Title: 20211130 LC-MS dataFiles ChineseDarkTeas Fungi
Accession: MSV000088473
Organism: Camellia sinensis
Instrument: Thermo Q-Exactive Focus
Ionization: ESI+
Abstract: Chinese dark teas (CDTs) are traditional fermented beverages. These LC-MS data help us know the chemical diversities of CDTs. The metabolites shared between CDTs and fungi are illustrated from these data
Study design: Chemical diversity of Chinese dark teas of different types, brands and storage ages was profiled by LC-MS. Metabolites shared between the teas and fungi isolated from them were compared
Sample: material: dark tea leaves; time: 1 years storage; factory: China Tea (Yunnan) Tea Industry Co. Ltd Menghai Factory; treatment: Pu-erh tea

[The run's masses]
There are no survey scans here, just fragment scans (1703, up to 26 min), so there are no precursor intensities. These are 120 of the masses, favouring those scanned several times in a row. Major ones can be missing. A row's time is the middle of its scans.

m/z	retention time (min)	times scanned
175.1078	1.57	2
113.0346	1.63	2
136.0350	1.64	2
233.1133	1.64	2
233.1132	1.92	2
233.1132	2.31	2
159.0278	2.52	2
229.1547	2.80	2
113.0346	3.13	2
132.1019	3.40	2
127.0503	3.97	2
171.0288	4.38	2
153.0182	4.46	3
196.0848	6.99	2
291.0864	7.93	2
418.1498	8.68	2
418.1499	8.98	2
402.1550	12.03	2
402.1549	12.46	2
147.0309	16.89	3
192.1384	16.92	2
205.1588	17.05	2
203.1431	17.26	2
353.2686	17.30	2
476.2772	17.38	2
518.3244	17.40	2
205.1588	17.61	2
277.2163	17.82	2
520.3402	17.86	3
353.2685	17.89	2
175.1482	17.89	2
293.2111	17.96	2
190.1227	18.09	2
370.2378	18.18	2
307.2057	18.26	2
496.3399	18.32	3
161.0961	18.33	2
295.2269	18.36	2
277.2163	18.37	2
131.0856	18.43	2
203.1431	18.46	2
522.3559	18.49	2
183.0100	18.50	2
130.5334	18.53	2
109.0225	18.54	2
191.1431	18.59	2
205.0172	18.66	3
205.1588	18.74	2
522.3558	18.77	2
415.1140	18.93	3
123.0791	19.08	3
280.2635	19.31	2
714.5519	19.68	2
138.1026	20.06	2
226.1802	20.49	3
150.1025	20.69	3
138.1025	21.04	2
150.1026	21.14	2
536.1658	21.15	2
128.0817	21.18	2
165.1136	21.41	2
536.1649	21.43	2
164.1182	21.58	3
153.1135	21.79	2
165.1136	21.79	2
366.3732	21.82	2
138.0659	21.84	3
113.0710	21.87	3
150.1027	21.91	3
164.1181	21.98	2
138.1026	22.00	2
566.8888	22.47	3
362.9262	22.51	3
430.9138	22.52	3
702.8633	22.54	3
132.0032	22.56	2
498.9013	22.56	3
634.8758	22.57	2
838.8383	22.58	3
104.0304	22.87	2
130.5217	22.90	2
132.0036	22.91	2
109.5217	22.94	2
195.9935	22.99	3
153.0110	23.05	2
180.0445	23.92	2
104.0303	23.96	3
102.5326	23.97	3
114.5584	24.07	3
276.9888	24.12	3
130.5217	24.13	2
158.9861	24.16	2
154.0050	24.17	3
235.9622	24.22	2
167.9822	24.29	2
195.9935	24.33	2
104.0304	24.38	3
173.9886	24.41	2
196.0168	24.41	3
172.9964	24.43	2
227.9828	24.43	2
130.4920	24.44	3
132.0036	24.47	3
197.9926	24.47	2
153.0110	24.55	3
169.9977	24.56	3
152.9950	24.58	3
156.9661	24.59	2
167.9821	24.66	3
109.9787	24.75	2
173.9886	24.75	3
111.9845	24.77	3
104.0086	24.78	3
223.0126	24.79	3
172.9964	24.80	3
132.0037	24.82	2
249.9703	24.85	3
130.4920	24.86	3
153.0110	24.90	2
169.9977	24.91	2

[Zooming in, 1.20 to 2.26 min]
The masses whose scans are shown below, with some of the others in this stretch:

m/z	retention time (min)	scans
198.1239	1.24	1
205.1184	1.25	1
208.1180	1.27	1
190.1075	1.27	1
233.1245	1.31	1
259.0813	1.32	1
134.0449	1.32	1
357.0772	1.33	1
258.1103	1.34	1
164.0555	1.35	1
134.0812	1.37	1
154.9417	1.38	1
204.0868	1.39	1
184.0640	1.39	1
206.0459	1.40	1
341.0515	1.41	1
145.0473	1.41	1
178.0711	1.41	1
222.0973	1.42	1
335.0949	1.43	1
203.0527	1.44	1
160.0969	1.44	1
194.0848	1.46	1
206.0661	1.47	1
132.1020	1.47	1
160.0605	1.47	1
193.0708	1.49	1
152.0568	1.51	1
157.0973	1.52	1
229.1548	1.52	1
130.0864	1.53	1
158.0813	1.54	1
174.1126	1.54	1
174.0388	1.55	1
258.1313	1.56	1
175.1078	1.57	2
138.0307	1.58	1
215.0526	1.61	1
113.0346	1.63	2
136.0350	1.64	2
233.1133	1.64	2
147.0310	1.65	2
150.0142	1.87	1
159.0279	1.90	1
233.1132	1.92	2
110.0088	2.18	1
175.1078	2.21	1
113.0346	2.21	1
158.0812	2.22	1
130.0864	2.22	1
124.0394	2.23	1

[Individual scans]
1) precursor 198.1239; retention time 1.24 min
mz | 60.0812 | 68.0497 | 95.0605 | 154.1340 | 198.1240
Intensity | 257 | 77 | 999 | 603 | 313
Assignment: Fragment formulas: 154.1340 C8H16N3+, 95.0605 C5H7N2+. Ion formula C9H16N3O2+; adduct and structure open. Estimated probability 1.00. Class: Carboxylic acids and derivatives.

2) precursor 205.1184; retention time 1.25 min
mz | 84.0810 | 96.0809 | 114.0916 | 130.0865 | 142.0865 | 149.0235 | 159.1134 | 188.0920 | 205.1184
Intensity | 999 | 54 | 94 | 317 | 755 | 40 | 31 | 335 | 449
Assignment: [M+H]+ of C8H16N2O4. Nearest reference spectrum CML - carboxymethyl lysine, NC(CCCCNCC(=O)O)C(=O)O; the fit is partial, so an isomer is as likely.

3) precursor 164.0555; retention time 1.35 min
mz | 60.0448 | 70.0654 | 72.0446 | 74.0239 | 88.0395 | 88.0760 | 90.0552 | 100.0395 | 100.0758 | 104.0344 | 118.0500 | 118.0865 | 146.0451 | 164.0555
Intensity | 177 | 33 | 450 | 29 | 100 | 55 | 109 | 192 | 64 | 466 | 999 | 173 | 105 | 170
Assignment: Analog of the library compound (CC(NC(CC(=O)O)C(=O)O)C(=O)O); mass difference -42.0106, -C2H2O. (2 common, 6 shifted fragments) That gives C5H9NO5 ([M+H]+). The scaffold is a hypothesis.

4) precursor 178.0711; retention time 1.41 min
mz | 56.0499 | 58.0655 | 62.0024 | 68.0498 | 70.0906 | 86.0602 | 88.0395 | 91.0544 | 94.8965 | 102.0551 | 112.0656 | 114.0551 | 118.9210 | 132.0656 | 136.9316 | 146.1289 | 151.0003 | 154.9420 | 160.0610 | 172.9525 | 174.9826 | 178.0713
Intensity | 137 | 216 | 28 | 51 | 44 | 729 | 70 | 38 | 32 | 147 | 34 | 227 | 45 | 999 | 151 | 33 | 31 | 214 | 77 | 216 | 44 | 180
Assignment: C6H12NO5+; most likely C6H11NO5 as [M+H]+. No structure assigned. Estimated probability 0.99. Class: Carboxylic acids and derivatives.
Possible structures for C6H11NO5 [M+H]+ (probability): 2-(carboxymethylamino)-3-hydroxybutanoic acid, CC(O)C(NCC(=O)O)C(=O)O (45%) | CC(NC(CO)C(=O)O)C(=O)O (in silico) (4%) | N-(2-hydroxyethyl)iminodiacetic acid, O=C(O)CN(CCO)CC(=O)O (3%) | other (48%)

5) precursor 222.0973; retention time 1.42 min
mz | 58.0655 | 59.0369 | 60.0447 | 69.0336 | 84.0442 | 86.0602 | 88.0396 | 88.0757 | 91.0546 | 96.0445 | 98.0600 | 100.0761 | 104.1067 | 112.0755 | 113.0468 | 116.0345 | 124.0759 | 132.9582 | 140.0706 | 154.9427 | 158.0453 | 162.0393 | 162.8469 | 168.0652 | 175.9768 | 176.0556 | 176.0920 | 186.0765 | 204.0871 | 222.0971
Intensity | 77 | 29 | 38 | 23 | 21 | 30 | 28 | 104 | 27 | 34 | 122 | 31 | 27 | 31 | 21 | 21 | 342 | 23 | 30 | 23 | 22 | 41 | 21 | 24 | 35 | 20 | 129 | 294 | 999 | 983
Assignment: Assigned product ions: 204.0871 C8H14NO5+, 186.0765 C8H12NO4+, 124.0759 C7H10NO+, 98.0600 C5H8NO+. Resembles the [M+H]+ spectrum of a known compound (CCNC(C=O)C(O)C(O)C(O)CO, m/z 208.1179); the precursor differs by +O -H2. 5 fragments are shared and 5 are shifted. Likely C8H15NO6, observed as [M+H]+. The link is tentative.

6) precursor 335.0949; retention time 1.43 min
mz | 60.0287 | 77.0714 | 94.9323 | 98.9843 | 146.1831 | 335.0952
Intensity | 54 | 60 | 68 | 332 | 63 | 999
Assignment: C11H20NaO10+; most likely C11H20O10 as [M+Na]+. No structure assigned. This ion alone may not settle the call. Estimated probability 0.92.

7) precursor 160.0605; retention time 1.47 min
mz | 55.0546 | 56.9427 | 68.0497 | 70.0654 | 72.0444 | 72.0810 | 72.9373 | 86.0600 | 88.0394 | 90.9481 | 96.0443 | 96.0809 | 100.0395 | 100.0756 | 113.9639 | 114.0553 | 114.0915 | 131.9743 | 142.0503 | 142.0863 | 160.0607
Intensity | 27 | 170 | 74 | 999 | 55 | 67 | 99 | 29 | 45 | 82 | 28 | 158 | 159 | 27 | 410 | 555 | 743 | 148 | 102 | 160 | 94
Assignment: Assigned product ions: 142.0503 C6H8NO3+, 114.0553 C5H8NO2+, 100.0395 C4H6NO2+, 70.0654 C4H8N+. Ion formula C6H10NO4+; adduct and structure open. Estimated probability 0.97.
Possible structures for C6H9NO4 [M+H]+ (probability): 2-(ethylideneamino)butanedioic acid, CC=NC(CC(=O)O)C(=O)O (7%) | pyrrolidine-1,2-dicarboxylic acid, O=C(O)C1CCCN1C(=O)O (5%) | 2-iminohexanedioic acid, N=C(CCCC(=O)O)C(=O)O (4%) | other (84%)

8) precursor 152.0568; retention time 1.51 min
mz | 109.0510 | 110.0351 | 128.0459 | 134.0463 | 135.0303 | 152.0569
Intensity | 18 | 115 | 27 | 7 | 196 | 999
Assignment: C5H5N5O, seen as [M+H]+. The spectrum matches guanine, Nc1nc(=O)c2[nH]cnc2[nH]1 (MSI level 2). Regioisomers cannot be ruled out by MS2.

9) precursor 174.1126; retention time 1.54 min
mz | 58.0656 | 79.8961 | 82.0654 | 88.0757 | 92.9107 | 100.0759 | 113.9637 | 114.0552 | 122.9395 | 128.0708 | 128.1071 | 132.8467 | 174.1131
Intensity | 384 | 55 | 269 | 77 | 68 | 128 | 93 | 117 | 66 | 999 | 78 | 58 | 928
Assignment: Assigned ions: 128.0708 C6H10NO2+, 58.0656 C3H8N+. Ion formula C8H16NO3+; adduct and structure open. Estimated probability 0.99.

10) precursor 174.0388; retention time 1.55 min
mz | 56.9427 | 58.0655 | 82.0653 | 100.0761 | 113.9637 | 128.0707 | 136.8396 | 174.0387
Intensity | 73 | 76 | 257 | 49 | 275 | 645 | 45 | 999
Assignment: Elutes with scan 8, and the two masses fit one molecule, C5H5N5O, as [M+H]+ there and [M+Na]+ here. That would make the ion C5H5N5NaO+.

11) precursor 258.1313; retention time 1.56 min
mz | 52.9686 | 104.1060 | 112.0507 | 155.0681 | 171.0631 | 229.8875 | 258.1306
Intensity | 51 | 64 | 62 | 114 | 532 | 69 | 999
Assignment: Ion formula C10H21NNaO5+; adduct and structure open. A better scan would help confirm this. Estimated probability 0.91.

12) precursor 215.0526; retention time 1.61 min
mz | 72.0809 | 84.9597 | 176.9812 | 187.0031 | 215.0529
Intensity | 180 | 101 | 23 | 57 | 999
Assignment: Tentative composition C7H12NaO6+. This ion alone may not settle the call.

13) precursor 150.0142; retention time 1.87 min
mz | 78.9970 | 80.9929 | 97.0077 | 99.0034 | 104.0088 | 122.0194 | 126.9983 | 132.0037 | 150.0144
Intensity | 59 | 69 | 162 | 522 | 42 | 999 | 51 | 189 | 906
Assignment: Losses from the precursor: H2O to 132.0037, CO to 122.0194.

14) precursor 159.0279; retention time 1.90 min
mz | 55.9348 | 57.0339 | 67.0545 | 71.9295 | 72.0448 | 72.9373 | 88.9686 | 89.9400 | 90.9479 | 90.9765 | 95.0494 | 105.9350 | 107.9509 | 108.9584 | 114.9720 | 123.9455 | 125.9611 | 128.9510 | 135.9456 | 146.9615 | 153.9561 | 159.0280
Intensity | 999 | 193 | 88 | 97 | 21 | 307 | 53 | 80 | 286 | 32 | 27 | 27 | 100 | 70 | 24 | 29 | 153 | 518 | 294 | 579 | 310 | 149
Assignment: Likely inorganic or metal-containing ion. Estimated probability 0.80.

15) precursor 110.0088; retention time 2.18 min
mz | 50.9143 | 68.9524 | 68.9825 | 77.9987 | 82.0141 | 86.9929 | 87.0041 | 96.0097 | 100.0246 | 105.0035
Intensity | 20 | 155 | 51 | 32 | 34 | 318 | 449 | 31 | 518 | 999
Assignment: Likely magnesium adduct ion: MgC3H4NO2+. Estimated probability 0.67.

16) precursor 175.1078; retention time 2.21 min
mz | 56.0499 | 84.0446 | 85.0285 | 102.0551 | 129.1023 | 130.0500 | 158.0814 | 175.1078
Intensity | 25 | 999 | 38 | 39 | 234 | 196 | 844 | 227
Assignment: Losses from the precursor: NH3 to 158.0814, C2H7N to 130.0500, CH2O2 to 129.1023, C3H9NO2 to 84.0446. Likely Theanine, CCNC(=O)CCC(N)C(=O)O (C7H14N2O3, [M+H]+). Estimated probability 0.88. Class: Carboxylic acids and derivatives.
Possible structures for C7H14N2O3 [M+H]+ (probability): Theanine, CCNC(=O)CCC(N)C(=O)O (88%) | other (12%)

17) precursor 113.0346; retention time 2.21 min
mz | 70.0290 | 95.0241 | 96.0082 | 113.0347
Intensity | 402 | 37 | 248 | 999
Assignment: Losses from the precursor: NH3 to 96.0082, HNCO to 70.0290. Likely Uracil, O=c1cc[nH]c(=O)[nH]1 or a close isomer (C4H4N2O2, [M+H]+). Estimated probability 0.80. Class: Diazines.
Possible structures for C4H4N2O2 [M+H]+ (probability): Uracil, O=c1cc[nH]c(=O)[nH]1 (49%) | other (51%)

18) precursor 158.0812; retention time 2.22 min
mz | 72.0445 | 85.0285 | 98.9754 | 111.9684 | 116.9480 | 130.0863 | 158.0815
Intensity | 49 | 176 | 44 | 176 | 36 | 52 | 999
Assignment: Elutes with scan 16, and the two masses fit one molecule, C7H14N2O3, as [M+H]+ there and [M+H-NH3]+ here. So this ion is probably C7H12NO3+.

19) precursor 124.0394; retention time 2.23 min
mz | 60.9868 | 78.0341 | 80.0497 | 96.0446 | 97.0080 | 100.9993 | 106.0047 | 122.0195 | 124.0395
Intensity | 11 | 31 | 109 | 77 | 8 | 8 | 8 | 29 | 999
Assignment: Losses from the precursor: CO to 96.0446, CO2 to 80.0497, CH2O2 to 78.0341. Likely nicotinic acid, O=C(O)c1cccnc1 (C6H5NO2, [M+H]+). Estimated probability 0.85. Class: Pyridines and derivatives.
Possible structures for C6H5NO2 [M+H]+ (probability): nicotinic acid, O=C(O)c1cccnc1 (85%) | other (15%)

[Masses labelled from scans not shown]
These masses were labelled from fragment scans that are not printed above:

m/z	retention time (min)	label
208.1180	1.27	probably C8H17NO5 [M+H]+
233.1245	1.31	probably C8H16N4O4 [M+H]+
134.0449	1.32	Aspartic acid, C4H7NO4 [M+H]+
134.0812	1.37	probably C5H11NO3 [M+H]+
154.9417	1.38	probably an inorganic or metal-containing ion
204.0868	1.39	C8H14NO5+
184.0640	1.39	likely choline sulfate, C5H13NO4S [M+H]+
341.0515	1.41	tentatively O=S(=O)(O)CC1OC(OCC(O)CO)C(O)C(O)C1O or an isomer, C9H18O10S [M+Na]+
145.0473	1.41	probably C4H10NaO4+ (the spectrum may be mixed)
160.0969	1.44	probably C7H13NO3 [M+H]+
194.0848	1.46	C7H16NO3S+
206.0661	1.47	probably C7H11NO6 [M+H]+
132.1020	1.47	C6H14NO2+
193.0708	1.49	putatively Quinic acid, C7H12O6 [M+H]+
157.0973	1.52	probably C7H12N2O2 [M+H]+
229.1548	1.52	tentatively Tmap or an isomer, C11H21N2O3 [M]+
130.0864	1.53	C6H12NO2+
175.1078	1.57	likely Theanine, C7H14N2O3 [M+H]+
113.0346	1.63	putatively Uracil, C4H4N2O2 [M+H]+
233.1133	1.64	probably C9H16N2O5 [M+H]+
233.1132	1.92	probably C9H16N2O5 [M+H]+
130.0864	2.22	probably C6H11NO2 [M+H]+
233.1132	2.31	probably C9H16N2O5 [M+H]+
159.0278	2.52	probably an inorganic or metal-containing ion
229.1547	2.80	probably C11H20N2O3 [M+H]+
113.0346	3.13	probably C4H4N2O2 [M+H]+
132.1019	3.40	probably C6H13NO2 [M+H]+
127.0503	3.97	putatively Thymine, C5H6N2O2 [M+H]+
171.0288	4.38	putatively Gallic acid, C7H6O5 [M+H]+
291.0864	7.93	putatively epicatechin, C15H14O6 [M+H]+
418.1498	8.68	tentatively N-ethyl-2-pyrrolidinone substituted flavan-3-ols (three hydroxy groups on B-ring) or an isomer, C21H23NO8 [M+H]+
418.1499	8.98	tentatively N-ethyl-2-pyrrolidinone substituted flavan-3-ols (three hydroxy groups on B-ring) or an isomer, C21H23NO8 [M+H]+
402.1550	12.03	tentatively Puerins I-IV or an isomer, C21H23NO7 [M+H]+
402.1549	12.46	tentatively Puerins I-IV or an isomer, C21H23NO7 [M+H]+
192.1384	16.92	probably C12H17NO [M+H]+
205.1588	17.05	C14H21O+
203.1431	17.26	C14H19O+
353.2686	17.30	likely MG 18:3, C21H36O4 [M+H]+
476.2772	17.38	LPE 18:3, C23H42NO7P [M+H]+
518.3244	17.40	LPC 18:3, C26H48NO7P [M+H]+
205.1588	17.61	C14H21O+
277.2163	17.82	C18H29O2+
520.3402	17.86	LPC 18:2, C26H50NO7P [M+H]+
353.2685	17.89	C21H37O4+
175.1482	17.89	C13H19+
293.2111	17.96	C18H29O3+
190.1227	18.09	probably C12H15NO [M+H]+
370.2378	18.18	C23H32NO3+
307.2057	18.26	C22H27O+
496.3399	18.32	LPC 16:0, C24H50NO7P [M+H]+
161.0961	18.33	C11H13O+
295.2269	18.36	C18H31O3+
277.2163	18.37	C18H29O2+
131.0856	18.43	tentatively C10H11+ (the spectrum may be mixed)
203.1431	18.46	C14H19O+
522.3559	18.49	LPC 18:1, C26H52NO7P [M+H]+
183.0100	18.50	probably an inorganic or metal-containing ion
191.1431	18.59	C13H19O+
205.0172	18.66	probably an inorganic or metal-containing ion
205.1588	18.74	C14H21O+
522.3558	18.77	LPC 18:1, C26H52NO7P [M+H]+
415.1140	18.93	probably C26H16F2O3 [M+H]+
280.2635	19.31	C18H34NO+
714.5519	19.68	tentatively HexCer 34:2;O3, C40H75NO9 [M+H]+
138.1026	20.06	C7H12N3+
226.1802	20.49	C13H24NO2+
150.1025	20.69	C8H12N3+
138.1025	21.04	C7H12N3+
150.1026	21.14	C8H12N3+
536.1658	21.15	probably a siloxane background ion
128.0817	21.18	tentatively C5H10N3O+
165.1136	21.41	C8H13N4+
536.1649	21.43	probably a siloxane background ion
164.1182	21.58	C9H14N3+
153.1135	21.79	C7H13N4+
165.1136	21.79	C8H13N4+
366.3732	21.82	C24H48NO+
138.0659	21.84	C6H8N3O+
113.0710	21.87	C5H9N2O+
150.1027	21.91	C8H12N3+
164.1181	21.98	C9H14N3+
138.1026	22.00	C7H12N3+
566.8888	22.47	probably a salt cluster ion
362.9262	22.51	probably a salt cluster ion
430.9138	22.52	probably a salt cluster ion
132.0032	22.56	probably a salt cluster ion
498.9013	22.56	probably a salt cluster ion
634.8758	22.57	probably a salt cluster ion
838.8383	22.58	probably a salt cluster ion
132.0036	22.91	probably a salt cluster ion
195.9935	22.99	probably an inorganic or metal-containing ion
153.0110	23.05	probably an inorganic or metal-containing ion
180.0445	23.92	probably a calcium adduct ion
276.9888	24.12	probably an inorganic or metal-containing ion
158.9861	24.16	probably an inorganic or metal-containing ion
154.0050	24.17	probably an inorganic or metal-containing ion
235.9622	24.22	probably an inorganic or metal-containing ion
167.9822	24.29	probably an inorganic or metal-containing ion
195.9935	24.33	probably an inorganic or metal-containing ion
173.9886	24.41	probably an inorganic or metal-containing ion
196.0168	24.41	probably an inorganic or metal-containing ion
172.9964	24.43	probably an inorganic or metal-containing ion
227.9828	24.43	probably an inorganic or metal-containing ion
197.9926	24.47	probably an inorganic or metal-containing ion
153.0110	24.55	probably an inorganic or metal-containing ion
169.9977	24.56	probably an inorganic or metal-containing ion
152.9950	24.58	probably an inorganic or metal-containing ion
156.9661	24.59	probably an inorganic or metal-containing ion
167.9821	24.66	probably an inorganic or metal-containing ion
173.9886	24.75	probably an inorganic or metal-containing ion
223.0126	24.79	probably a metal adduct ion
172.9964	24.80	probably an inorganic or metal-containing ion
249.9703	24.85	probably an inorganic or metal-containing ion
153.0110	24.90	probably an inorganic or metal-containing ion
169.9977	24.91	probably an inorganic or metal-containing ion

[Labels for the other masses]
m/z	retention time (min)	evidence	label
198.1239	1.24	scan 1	C9H16N3O2+
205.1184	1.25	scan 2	tentatively CML - carboxymethyl lysine or an isomer, C8H16N2O4 [M+H]+
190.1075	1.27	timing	probably [M+H-H2O]+ of the molecule that gives 208.1180 (C8H17NO5)
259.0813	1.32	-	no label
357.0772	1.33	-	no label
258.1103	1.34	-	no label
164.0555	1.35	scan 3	probably C5H9NO5 [M+H]+
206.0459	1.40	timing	probably [M+Na]+ of the molecule that gives 184.0640 (likely choline sulfate)
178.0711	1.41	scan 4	probably C6H11NO5 [M+H]+
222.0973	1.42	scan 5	probably C8H15NO6 [M+H]+
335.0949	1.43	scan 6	probably C11H20O10 [M+Na]+
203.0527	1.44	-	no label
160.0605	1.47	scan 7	C6H10NO4+
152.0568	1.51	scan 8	putatively guanine, C5H5N5O [M+H]+
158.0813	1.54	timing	probably [M+H-NH3]+ of the molecule that gives 175.1078 (likely Theanine)
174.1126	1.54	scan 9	C8H16NO3+
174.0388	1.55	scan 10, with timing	probably [M+Na]+ of the molecule that gives 152.0568 (putatively guanine)
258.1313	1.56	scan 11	probably C10H21NNaO5+
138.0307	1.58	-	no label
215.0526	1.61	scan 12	tentatively C7H12NaO6+
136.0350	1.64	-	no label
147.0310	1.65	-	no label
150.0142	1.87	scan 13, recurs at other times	no label (perhaps background, or a peak's tail)
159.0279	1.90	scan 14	probably an inorganic or metal-containing ion
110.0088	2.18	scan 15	probably a magnesium adduct ion
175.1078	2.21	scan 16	likely Theanine, C7H14N2O3 [M+H]+
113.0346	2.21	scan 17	likely Uracil or an isomer, C4H4N2O2 [M+H]+
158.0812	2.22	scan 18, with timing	probably [M+H-NH3]+ of the molecule that gives 175.1078 (likely Theanine)
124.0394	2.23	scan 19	likely nicotinic acid, C6H5NO2 [M+H]+
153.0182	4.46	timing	probably [M+H-H2O]+ of the molecule that gives 171.0288 (putatively Gallic acid)
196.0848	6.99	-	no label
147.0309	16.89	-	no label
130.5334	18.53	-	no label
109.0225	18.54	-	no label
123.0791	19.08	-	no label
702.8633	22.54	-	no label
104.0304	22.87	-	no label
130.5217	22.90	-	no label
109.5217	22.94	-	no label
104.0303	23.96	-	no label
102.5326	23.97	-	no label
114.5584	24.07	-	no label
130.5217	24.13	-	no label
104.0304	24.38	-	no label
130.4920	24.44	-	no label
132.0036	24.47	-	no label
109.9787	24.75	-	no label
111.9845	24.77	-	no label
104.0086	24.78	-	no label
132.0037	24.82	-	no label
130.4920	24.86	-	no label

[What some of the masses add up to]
- At 1.27 min, 2 masses probably come from one molecule, C8H17NO5: 208.1180 [M+H]+ and 190.1075 [M+H-H2O]+.
- At 1.39 min, 2 masses probably come from one molecule, likely choline sulfate (C5H13NO4S): 184.0640 [M+H]+ and 206.0459 [M+Na]+.
- At 1.51 min, 2 masses probably come from one molecule, putatively guanine (C5H5N5O): 152.0568 [M+H]+ and 174.0388 [M+Na]+.
- At 1.57 min, 2 masses probably come from one molecule, likely Theanine (C7H14N2O3): 175.1078 [M+H]+ and 158.0813 [M+H-NH3]+.
- At 2.21 min, 2 masses probably come from one molecule, likely Theanine (C7H14N2O3): 175.1078 [M+H]+ and 158.0812 [M+H-NH3]+.
- At 4.38 min, 2 masses probably come from one molecule, putatively Gallic acid (C7H6O5): 171.0288 [M+H]+ and 153.0182 [M+H-H2O]+.